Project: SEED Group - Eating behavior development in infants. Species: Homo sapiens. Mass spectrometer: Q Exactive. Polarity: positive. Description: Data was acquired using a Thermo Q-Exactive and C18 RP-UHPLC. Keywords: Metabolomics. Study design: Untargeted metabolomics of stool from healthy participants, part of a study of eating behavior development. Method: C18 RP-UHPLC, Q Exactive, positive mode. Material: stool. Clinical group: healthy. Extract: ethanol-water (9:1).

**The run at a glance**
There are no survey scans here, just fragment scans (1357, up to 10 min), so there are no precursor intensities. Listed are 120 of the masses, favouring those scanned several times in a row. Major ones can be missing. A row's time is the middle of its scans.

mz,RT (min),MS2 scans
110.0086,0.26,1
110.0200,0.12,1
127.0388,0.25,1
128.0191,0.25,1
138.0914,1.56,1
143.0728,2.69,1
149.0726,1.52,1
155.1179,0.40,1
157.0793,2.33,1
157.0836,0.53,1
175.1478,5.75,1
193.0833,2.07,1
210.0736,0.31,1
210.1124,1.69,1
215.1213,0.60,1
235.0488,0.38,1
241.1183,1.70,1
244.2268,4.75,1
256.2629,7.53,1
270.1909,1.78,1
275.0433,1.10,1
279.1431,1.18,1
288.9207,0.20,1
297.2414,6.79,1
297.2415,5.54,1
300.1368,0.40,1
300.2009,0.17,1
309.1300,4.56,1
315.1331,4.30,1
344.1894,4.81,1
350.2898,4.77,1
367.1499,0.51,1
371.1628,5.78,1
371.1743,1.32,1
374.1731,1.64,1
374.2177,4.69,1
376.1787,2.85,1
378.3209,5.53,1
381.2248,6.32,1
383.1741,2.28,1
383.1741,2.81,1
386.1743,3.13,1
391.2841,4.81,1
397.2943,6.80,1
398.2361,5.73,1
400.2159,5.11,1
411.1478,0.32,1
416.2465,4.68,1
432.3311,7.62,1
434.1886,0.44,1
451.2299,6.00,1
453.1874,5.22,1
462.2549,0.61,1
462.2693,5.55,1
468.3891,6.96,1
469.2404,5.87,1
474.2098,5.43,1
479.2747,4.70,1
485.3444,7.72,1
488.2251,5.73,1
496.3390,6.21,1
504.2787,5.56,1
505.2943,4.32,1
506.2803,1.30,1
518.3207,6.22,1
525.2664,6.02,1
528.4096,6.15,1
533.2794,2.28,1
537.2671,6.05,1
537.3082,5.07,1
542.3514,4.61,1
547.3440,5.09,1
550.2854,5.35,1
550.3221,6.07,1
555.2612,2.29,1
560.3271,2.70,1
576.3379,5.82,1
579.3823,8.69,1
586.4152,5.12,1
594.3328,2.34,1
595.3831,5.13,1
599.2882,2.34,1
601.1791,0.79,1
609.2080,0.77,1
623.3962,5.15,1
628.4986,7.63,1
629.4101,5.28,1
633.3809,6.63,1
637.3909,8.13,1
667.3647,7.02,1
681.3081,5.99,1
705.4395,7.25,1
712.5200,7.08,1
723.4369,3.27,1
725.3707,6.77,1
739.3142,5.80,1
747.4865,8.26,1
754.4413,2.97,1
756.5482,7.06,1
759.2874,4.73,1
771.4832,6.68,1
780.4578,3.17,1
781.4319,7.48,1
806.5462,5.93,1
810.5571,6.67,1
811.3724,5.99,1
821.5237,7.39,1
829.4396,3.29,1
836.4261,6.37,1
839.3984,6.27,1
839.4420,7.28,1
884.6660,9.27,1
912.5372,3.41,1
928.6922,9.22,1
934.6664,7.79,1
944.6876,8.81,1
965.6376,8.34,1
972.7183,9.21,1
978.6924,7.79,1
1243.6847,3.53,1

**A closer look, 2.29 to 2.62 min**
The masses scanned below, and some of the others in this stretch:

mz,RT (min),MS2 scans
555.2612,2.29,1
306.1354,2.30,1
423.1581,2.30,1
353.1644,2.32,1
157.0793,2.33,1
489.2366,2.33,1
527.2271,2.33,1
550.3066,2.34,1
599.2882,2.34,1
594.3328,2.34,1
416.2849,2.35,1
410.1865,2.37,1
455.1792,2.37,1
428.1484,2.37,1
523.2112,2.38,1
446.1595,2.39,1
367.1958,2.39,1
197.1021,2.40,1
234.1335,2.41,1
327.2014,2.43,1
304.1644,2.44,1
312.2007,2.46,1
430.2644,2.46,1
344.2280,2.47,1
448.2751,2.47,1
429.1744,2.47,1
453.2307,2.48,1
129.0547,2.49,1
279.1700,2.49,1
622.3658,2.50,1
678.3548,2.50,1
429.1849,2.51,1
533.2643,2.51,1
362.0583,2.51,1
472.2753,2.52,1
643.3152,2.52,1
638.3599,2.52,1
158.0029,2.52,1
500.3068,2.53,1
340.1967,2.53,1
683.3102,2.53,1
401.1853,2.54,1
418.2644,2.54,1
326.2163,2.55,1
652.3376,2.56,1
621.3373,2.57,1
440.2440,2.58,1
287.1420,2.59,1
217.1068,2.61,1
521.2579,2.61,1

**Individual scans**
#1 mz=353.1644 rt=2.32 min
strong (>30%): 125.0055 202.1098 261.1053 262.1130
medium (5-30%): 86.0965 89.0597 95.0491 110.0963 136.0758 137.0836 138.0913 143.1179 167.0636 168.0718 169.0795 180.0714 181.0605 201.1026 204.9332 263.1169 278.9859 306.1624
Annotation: By mass alone: 143.1179 C7H15N2O+, 138.0913 C8H12NO+, 136.0758 C8H10NO+, 110.0963 C7H12N+, 95.0491 C6H7O+, 89.0597 C4H9O2+, 86.0965 C5H12N+. Formula: undetermined. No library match.

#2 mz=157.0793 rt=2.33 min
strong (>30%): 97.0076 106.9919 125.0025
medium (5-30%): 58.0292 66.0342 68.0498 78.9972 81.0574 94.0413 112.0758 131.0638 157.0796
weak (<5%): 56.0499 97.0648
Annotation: By mass alone: 68.0498 C4H6N+, 66.0342 C4H4N+. Formula: undetermined. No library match.

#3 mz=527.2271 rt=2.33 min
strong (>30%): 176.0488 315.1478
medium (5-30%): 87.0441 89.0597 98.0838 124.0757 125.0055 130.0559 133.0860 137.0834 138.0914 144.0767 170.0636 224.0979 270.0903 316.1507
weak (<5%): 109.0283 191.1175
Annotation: By mass alone: 144.0767 C5H10N3O2+, 138.0914 C8H12NO+, 124.0757 C7H10NO+, 89.0597 C4H9O2+, 87.0441 C4H7O2+. Formula: undetermined. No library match.

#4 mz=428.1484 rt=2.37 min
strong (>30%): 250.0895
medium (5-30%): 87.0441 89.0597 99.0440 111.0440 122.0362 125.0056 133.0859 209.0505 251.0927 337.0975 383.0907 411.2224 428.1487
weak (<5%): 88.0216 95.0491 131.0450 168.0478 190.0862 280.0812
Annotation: By mass alone: 111.0440 C6H7O2+, 99.0440 C5H7O2+, 89.0597 C4H9O2+, 87.0441 C4H7O2+. Tentative formulas, best first: C18H26N3O7S+ 0.27. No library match.

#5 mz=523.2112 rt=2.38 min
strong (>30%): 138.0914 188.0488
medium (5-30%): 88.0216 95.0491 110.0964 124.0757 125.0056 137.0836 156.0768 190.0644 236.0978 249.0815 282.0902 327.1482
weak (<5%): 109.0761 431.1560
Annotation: By mass alone: 138.0914 C8H12NO+, 124.0757 C7H10NO+, 110.0964 C7H12N+, 95.0491 C6H7O+. Formula: undetermined. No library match.

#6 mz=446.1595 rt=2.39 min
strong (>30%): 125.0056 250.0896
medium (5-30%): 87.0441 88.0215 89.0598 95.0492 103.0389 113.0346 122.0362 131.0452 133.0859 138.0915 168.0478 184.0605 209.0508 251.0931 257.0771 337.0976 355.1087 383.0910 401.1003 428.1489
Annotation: Losses from the precursor: H2O to 428.1489. By mass alone: 138.0915 C8H12NO+, 113.0346 C4H5N2O2+, 103.0389 C4H7O3+, 95.0492 C6H7O+, 89.0598 C4H9O2+, 87.0441 C4H7O2+. Often a marker: 89.0598 (polyethylene glycol unit); isomers are possible. Tentative formulas, best first: C18H28N3O8S+ 0.25. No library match.

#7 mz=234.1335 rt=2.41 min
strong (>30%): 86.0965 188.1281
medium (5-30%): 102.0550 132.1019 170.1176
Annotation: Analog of 3-hydroxypentanoyl leucine (CCC(O)CC(=O)NC(CC(C)C)C(=O)O); mass difference +1.9793, +O -CH2. Likely C10H19NO5, observed as [M+H]+.
Fragment ions: 86.0965 = C5H12N+ | 102.0550 = C4H8NO2+ | 132.1019 = C6H14NO2+ | 170.1176 = C9H16NO2+ (loss of CH2O2 + H2O) | 188.1281 = C9H18NO3+ (loss of CH2O2)

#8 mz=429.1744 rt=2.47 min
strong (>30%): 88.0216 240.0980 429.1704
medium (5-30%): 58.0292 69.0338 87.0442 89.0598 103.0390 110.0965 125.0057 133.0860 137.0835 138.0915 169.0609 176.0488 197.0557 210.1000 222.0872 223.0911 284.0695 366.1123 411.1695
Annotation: By mass alone: 169.0609 C7H9N2O3+, 138.0915 C8H12NO+, 110.0965 C7H12N+, 103.0390 C4H7O3+, 89.0598 C4H9O2+, 87.0442 C4H7O2+, 69.0338 C4H5O+, 58.0292 C2H4NO+. Often a marker: 89.0598 (polyethylene glycol unit); isomers are possible. Formula: undetermined. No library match.

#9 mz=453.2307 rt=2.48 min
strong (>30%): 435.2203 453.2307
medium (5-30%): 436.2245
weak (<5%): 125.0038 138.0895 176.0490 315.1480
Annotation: Losses from the precursor: H2O to 435.2203. Tentative formulas, best first: C25H30FN4O3+ 0.20. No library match.

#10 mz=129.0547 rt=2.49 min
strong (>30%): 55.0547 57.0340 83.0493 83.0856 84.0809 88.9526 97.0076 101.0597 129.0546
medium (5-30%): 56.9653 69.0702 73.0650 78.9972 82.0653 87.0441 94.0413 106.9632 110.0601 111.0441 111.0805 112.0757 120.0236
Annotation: Losses from the precursor: H2O to 111.0441, CO to 101.0597, CH2O2 to 83.0493, C2H2O3 to 55.0547. By mass alone: 111.0441 C6H7O2+, 101.0597 C5H9O2+, 87.0441 C4H7O2+, 83.0493 C5H7O+, 73.0650 C4H9O+, 69.0702 C5H9+, 57.0340 C3H5O+, 55.0547 C4H7+. Formula: undetermined. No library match.

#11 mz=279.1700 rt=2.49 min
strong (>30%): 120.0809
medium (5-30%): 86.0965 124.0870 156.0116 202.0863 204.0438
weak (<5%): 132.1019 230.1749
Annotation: Tentatively H-Leu-Phe-OH, CC(C)CC(N)C(=O)NC(Cc1ccccc1)C(=O)O or a related isomer (C15H22N2O3, [M+H]+). (p = 0.60). Likely class: Carboxylic acids and derivatives.
Fragment ions: 86.0965 = C5H12N+ | 120.0809 = C8H10N+ | 132.1019 = C6H14NO2+ | 202.0863 = C12H12NO2+
Chance of each structure for C15H22N2O3 [M+H]+: 0.10 H-Leu-Phe-OH, CC(C)CC(N)C(=O)NC(Cc1ccccc1)C(=O)O | 0.06 H-Phe-Leu-OH, CC(C)CC(NC(=O)C(N)Cc1ccccc1)C(=O)O | 0.05 H-Ile-Phe, CCC(C)C(N)C(=O)NC(Cc1ccccc1)C(=O)O | 0.79 other

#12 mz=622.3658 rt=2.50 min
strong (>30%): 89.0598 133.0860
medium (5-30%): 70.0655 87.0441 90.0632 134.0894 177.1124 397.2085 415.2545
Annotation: Ion C26H56NO15+, likely [M+NH4]+ of C26H52O15; structure open. (p = 0.71).
Fragment ions: 87.0441 = C4H7O2+ | 89.0598 = C4H9O2+ | 177.1124 = C8H17O4+ | 415.2545 = C18H39O10+
Chance of each structure for C26H52O15 [M+NH4]+: 0.10 CC1OC(OCCOCCOCCOCCOCCOCCOCCOCCOCCOCCO)C(O)C(O)C1O (in silico) | 0.03 OCCOCCOCCOCCOCCOCCOCCOCCOCCOCCOC1CC(O)C(O)C(CO)O1 (in silico) | 0.87 other

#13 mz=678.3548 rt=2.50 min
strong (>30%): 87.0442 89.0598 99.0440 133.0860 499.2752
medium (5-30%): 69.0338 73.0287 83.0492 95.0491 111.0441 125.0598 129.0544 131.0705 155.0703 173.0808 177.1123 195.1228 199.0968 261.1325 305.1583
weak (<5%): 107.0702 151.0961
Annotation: By mass alone: 155.0703 C8H11O3+, 131.0705 C6H11O3+, 125.0598 C7H9O2+, 111.0441 C6H7O2+, 99.0440 C5H7O2+, 89.0598 C4H9O2+, 87.0442 C4H7O2+, 83.0492 C5H7O+, 73.0287 C3H5O2+, 69.0338 C4H5O+. Often a marker: 89.0598 (polyethylene glycol unit); isomers are possible. Tentative formulas, best first: C28H56NO17+ 0.35. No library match.

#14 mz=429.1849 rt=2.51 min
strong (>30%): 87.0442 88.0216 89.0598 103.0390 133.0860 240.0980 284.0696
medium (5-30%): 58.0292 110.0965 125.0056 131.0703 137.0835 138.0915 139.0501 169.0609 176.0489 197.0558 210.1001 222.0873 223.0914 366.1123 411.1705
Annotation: By mass alone: 169.0609 C7H9N2O3+, 139.0501 C6H7N2O2+, 138.0915 C8H12NO+, 131.0703 C6H11O3+, 110.0965 C7H12N+, 103.0390 C4H7O3+, 89.0598 C4H9O2+, 87.0442 C4H7O2+, 58.0292 C2H4NO+. Often a marker: 89.0598 (polyethylene glycol unit); isomers are possible. Formula: undetermined. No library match.

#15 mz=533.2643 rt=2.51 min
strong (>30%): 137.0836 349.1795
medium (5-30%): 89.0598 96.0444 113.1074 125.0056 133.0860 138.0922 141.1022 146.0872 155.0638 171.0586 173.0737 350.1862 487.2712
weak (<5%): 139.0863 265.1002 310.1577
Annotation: By mass alone: 141.1022 C7H13N2O+, 138.0922 C8H12NO+, 113.1074 C6H13N2+, 96.0444 C5H6NO+, 89.0598 C4H9O2+. Often a marker: 89.0598 (polyethylene glycol unit); isomers are possible. Formula: undetermined. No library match.

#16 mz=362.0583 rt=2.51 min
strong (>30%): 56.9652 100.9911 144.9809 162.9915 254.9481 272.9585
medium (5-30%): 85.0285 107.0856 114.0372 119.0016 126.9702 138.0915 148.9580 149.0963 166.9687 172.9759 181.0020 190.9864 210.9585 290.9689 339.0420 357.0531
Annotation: Reads as calcium adduct ion (CaC12H20NO7S+). (p = 0.62)

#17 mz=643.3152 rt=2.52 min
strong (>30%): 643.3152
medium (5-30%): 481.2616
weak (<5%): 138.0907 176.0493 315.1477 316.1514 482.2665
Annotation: Ion formula probably C26H52NaO16+. This scan alone may not settle the call. (p = 0.69).
Fragment ions: 481.2616 = C20H42NaO11+ | 643.3152 = C26H52NaO16+ precursor

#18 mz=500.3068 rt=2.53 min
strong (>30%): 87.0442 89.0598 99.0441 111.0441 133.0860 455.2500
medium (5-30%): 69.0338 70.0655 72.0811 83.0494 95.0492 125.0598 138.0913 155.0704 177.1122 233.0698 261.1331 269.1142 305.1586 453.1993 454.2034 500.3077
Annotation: Ion formula probably C22H46NO11+. (p = 0.64).
Fragment ions: 69.0338 = C4H5O+ | 83.0494 = C5H7O+ | 87.0442 = C4H7O2+ | 89.0598 = C4H9O2+ | 95.0492 = C6H7O+ | 99.0441 = C5H7O2+ | 111.0441 = C6H7O2+ | 125.0598 = C7H9O2+ | 155.0704 = C8H11O3+ | 177.1122 = C8H17O4+ | 261.1331 = C12H21O6+ | 455.2500 = C20H39O11+ (loss of C2H7N) | 500.3077 = C22H46NO11+ precursor
Chance of each structure for C22H42O11 [M+NH4]+: 0.12 CCOCCOCCOCCOC1COC2C(OCCOCCOCCOCCO)COC12 (in silico) | 0.88 other

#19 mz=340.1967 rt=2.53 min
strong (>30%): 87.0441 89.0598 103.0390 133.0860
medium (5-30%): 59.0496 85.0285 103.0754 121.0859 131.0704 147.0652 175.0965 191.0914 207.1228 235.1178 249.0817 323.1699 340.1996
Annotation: [M+NH4]+ of C14H26O8; best candidate, uncertain: 1,4,7,10,13,16,19-heptaoxacyclohenicosan-2-one, O=C1COCCOCCOCCOCCOCCOCCO1. (p = 0.64).
Fragment ions: 59.0496 = C3H7O+ | 85.0285 = C4H5O2+ | 87.0441 = C4H7O2+ | 89.0598 = C4H9O2+ | 103.0390 = C4H7O3+ | 103.0754 = C5H11O2+ | 121.0859 = C5H13O3+ | 131.0704 = C6H11O3+ | 147.0652 = C6H11O4+ | 175.0965 = C8H15O4+ | 191.0914 = C8H15O5+ | 207.1228 = C9H19O5+ | 235.1178 = C10H19O6+ | 323.1699 = C14H27O8+ (loss of NH3) | 340.1996 = C14H30NO8+ precursor
Chance of each structure for C14H26O8 [M+NH4]+: 0.64 1,4,7,10,13,16,19-heptaoxacyclohenicosan-2-one, O=C1COCCOCCOCCOCCOCCOCCO1 | 0.36 other

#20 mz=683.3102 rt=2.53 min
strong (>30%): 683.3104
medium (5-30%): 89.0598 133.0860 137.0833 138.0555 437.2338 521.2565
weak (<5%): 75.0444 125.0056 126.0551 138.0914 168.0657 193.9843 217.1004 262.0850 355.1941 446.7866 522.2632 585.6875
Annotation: Losses from the precursor: C6H10O5 to 521.2565. By mass alone: 168.0657 C8H10NO3+, 138.0914 C8H12NO+, 138.0555 C7H8NO2+, 89.0598 C4H9O2+, 75.0444 C3H7O2+. Often a marker: 89.0598 (polyethylene glycol unit); isomers are possible. Formula: undetermined. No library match.

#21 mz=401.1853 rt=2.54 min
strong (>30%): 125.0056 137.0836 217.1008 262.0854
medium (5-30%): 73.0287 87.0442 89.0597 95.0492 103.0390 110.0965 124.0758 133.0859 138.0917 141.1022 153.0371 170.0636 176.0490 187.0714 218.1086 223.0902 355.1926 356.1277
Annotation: By mass alone: 141.1022 C7H13N2O+, 138.0917 C8H12NO+, 124.0758 C7H10NO+, 110.0965 C7H12N+, 103.0390 C4H7O3+, 95.0492 C6H7O+, 89.0597 C4H9O2+, 87.0442 C4H7O2+, 73.0287 C3H5O2+. Often a marker: 89.0597 (polyethylene glycol unit); isomers are possible. Formula: undetermined. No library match.

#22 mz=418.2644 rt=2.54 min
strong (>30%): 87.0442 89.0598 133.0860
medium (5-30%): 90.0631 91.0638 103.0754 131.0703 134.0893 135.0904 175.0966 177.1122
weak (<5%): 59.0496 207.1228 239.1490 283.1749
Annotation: Ion C17H40NO10+, likely [M+NH4]+ of C17H36O10; structure open. (p = 0.85).
Fragment ions: 59.0496 = C3H7O+ | 87.0442 = C4H7O2+ | 89.0598 = C4H9O2+ | 103.0754 = C5H11O2+ | 131.0703 = C6H11O3+ | 175.0966 = C8H15O4+ | 177.1122 = C8H17O4+ | 207.1228 = C9H19O5+ | 239.1490 = C10H23O6+ | 283.1749 = C12H27O7+
Chance of each structure for C17H36O10 [M+NH4]+: 0.05 OCCOCCOCCOCCOCCOCC(O)COCCOCCO (in silico) | 0.04 OCCOCCOCCOCCOCCOCCOCCOCCOCO (in silico) | 0.03 COC(O)COCCOCCOCCOCCOCCOCCOCCO | 0.88 other

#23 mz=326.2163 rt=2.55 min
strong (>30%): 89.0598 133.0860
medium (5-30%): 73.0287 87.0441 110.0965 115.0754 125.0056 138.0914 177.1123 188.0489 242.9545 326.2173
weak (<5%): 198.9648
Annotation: Ion C14H32NO7+, likely [M+NH4]+ of C14H28O7; structure open. (p = 0.90).
Fragment ions: 73.0287 = C3H5O2+ | 87.0441 = C4H7O2+ | 89.0598 = C4H9O2+ | 115.0754 = C6H11O2+ | 177.1123 = C8H17O4+ | 326.2173 = C14H32NO7+ precursor
Chance of each structure: 0.45 21-Crown-7, C1COCCOCCOCCOCCOCCOCCO1 as [M+NH4]+ | 0.12 C=COCCOCCOCCOCCOCCOCCO as [M+NH4]+ | 0.07 2-methyl-1,3,6,9,12,15,18-heptaoxacycloicosane, CC1OCCOCCOCCOCCOCCOCCO1 as [M+NH4]+ | 0.03 NCCOCCOCCOCCOCCOCCOCCO as [M+H]+ | 0.33 other

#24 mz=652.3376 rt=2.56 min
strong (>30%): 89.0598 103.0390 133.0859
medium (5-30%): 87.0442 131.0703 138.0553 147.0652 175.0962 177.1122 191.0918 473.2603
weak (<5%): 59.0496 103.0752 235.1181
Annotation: Ion C26H54NO17+, likely [M+NH4]+ of C26H50O17; structure open. This scan alone may not settle the call. (p = 0.85).
Fragment ions: 59.0496 = C3H7O+ | 87.0442 = C4H7O2+ | 89.0598 = C4H9O2+ | 103.0390 = C4H7O3+ | 103.0752 = C5H11O2+ | 131.0703 = C6H11O3+ | 147.0652 = C6H11O4+ | 175.0962 = C8H15O4+ | 177.1122 = C8H17O4+ | 191.0918 = C8H15O5+ | 235.1181 = C10H19O6+ | 473.2603 = C20H41O12+
Chance of each structure for C26H50O17 [M+NH4]+: 0.12 O=C(O)C1OC(OCCOCCOCCOCCOCCOCCOCCOCCOCCOCCO)C(O)C(O)C1O (in silico) | 0.88 other

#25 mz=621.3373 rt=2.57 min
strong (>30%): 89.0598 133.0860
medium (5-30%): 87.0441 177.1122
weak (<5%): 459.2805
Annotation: By mass alone: 89.0598 C4H9O2+, 87.0441 C4H7O2+. Often a marker: 89.0598 (polyethylene glycol unit); isomers are possible. Tentative formulas, best first: C32H49N2O10+ 0.22. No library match.

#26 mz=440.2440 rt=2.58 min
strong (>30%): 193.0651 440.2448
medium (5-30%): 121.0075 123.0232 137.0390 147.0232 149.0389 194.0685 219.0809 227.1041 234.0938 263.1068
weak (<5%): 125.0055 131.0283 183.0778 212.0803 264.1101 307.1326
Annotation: Ion formula probably C17H39NNaO10+. Another ion of the same compound would help confirm this.

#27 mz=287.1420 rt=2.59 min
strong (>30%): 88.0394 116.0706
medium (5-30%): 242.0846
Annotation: Ion formula probably C13H23N2O3S+. Another ion of the same compound would help confirm this. (p = 0.60).
Fragment ions: 88.0394 = C3H6NO2+ | 116.0706 = C5H10NO2+ | 242.0846 = C11H16NO3S+ (loss of C2H7N)

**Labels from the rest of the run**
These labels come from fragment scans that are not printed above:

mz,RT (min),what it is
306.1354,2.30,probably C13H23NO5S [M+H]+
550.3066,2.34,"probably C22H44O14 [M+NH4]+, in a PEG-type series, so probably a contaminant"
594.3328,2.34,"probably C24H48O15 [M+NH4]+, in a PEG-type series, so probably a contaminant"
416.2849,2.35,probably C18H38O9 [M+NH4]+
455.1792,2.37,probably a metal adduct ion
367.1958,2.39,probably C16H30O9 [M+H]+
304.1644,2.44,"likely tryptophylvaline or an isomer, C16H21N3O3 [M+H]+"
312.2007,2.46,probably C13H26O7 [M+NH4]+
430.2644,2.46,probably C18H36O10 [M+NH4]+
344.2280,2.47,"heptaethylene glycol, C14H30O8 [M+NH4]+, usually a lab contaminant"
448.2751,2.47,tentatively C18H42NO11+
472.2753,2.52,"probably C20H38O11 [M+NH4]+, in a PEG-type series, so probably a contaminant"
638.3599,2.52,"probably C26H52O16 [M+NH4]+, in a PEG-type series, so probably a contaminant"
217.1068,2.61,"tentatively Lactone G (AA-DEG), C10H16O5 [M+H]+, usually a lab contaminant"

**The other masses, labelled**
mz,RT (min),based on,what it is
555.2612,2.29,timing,"probably [M+Na]+ of the molecule that gives 550.3066 (C22H44O14), in a PEG-type series, so probably a contaminant"
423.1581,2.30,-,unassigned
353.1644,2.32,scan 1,unassigned
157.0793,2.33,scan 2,unassigned
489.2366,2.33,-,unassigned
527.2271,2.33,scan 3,unassigned
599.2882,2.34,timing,"probably [M+Na]+ of the molecule that gives 594.3328 (C24H48O15), in a PEG-type series, so probably a contaminant"
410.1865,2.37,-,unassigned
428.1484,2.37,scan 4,unassigned
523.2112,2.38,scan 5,unassigned
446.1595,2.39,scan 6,unassigned
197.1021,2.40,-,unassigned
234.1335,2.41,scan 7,probably C10H19NO5 [M+H]+
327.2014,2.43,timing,"probably [M+H]+ of the molecule that gives 344.2280 (heptaethylene glycol), usually a lab contaminant"
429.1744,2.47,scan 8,unassigned
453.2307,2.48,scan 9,unassigned
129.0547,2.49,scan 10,unassigned
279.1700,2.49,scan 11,"tentatively H-Leu-Phe-OH or an isomer, C15H22N2O3 [M+H]+"
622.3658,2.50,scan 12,probably C26H52O15 [M+NH4]+
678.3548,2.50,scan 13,unassigned
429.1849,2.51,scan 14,unassigned
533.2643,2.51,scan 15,unassigned
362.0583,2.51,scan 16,probably a calcium adduct ion
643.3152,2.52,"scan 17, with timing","probably [M+Na]+ of the molecule that gives 638.3599 (C26H52O16), in a PEG-type series, so probably a contaminant"
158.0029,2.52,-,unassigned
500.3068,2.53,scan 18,tentatively C22H46NO11+
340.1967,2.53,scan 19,"tentatively 1,4,7,10,13,16,19-heptaoxacyclohenicosan-2-one, C14H26O8 [M+NH4]+, usually a lab contaminant"
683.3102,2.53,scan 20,unassigned
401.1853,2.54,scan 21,unassigned
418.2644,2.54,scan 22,"probably C17H36O10 [M+NH4]+, in a PEG-type series, so probably a contaminant"
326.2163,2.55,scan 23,probably C14H28O7 [M+NH4]+
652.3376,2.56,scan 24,probably C26H50O17 [M+NH4]+
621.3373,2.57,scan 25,unassigned
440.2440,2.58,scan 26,tentatively C17H39NNaO10+
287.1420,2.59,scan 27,tentatively C13H23N2O3S+
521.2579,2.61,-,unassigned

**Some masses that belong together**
- At 2.34 min, 2 masses probably come from one molecule, C22H44O14, in a PEG-type series, so probably a contaminant: 550.3066 [M+NH4]+ and 555.2612 [M+Na]+.
- At 2.34 min, 2 masses probably come from one molecule, C24H48O15, in a PEG-type series, so probably a contaminant: 594.3328 [M+NH4]+ and 599.2882 [M+Na]+.
- At 2.47 min, 2 masses probably come from one molecule, heptaethylene glycol (C14H30O8), usually a lab contaminant: 344.2280 [M+NH4]+ and 327.2014 [M+H]+.
- At 2.52 min, 2 masses probably come from one molecule, C26H52O16, in a PEG-type series, so probably a contaminant: 638.3599 [M+NH4]+ and 643.3152 [M+Na]+.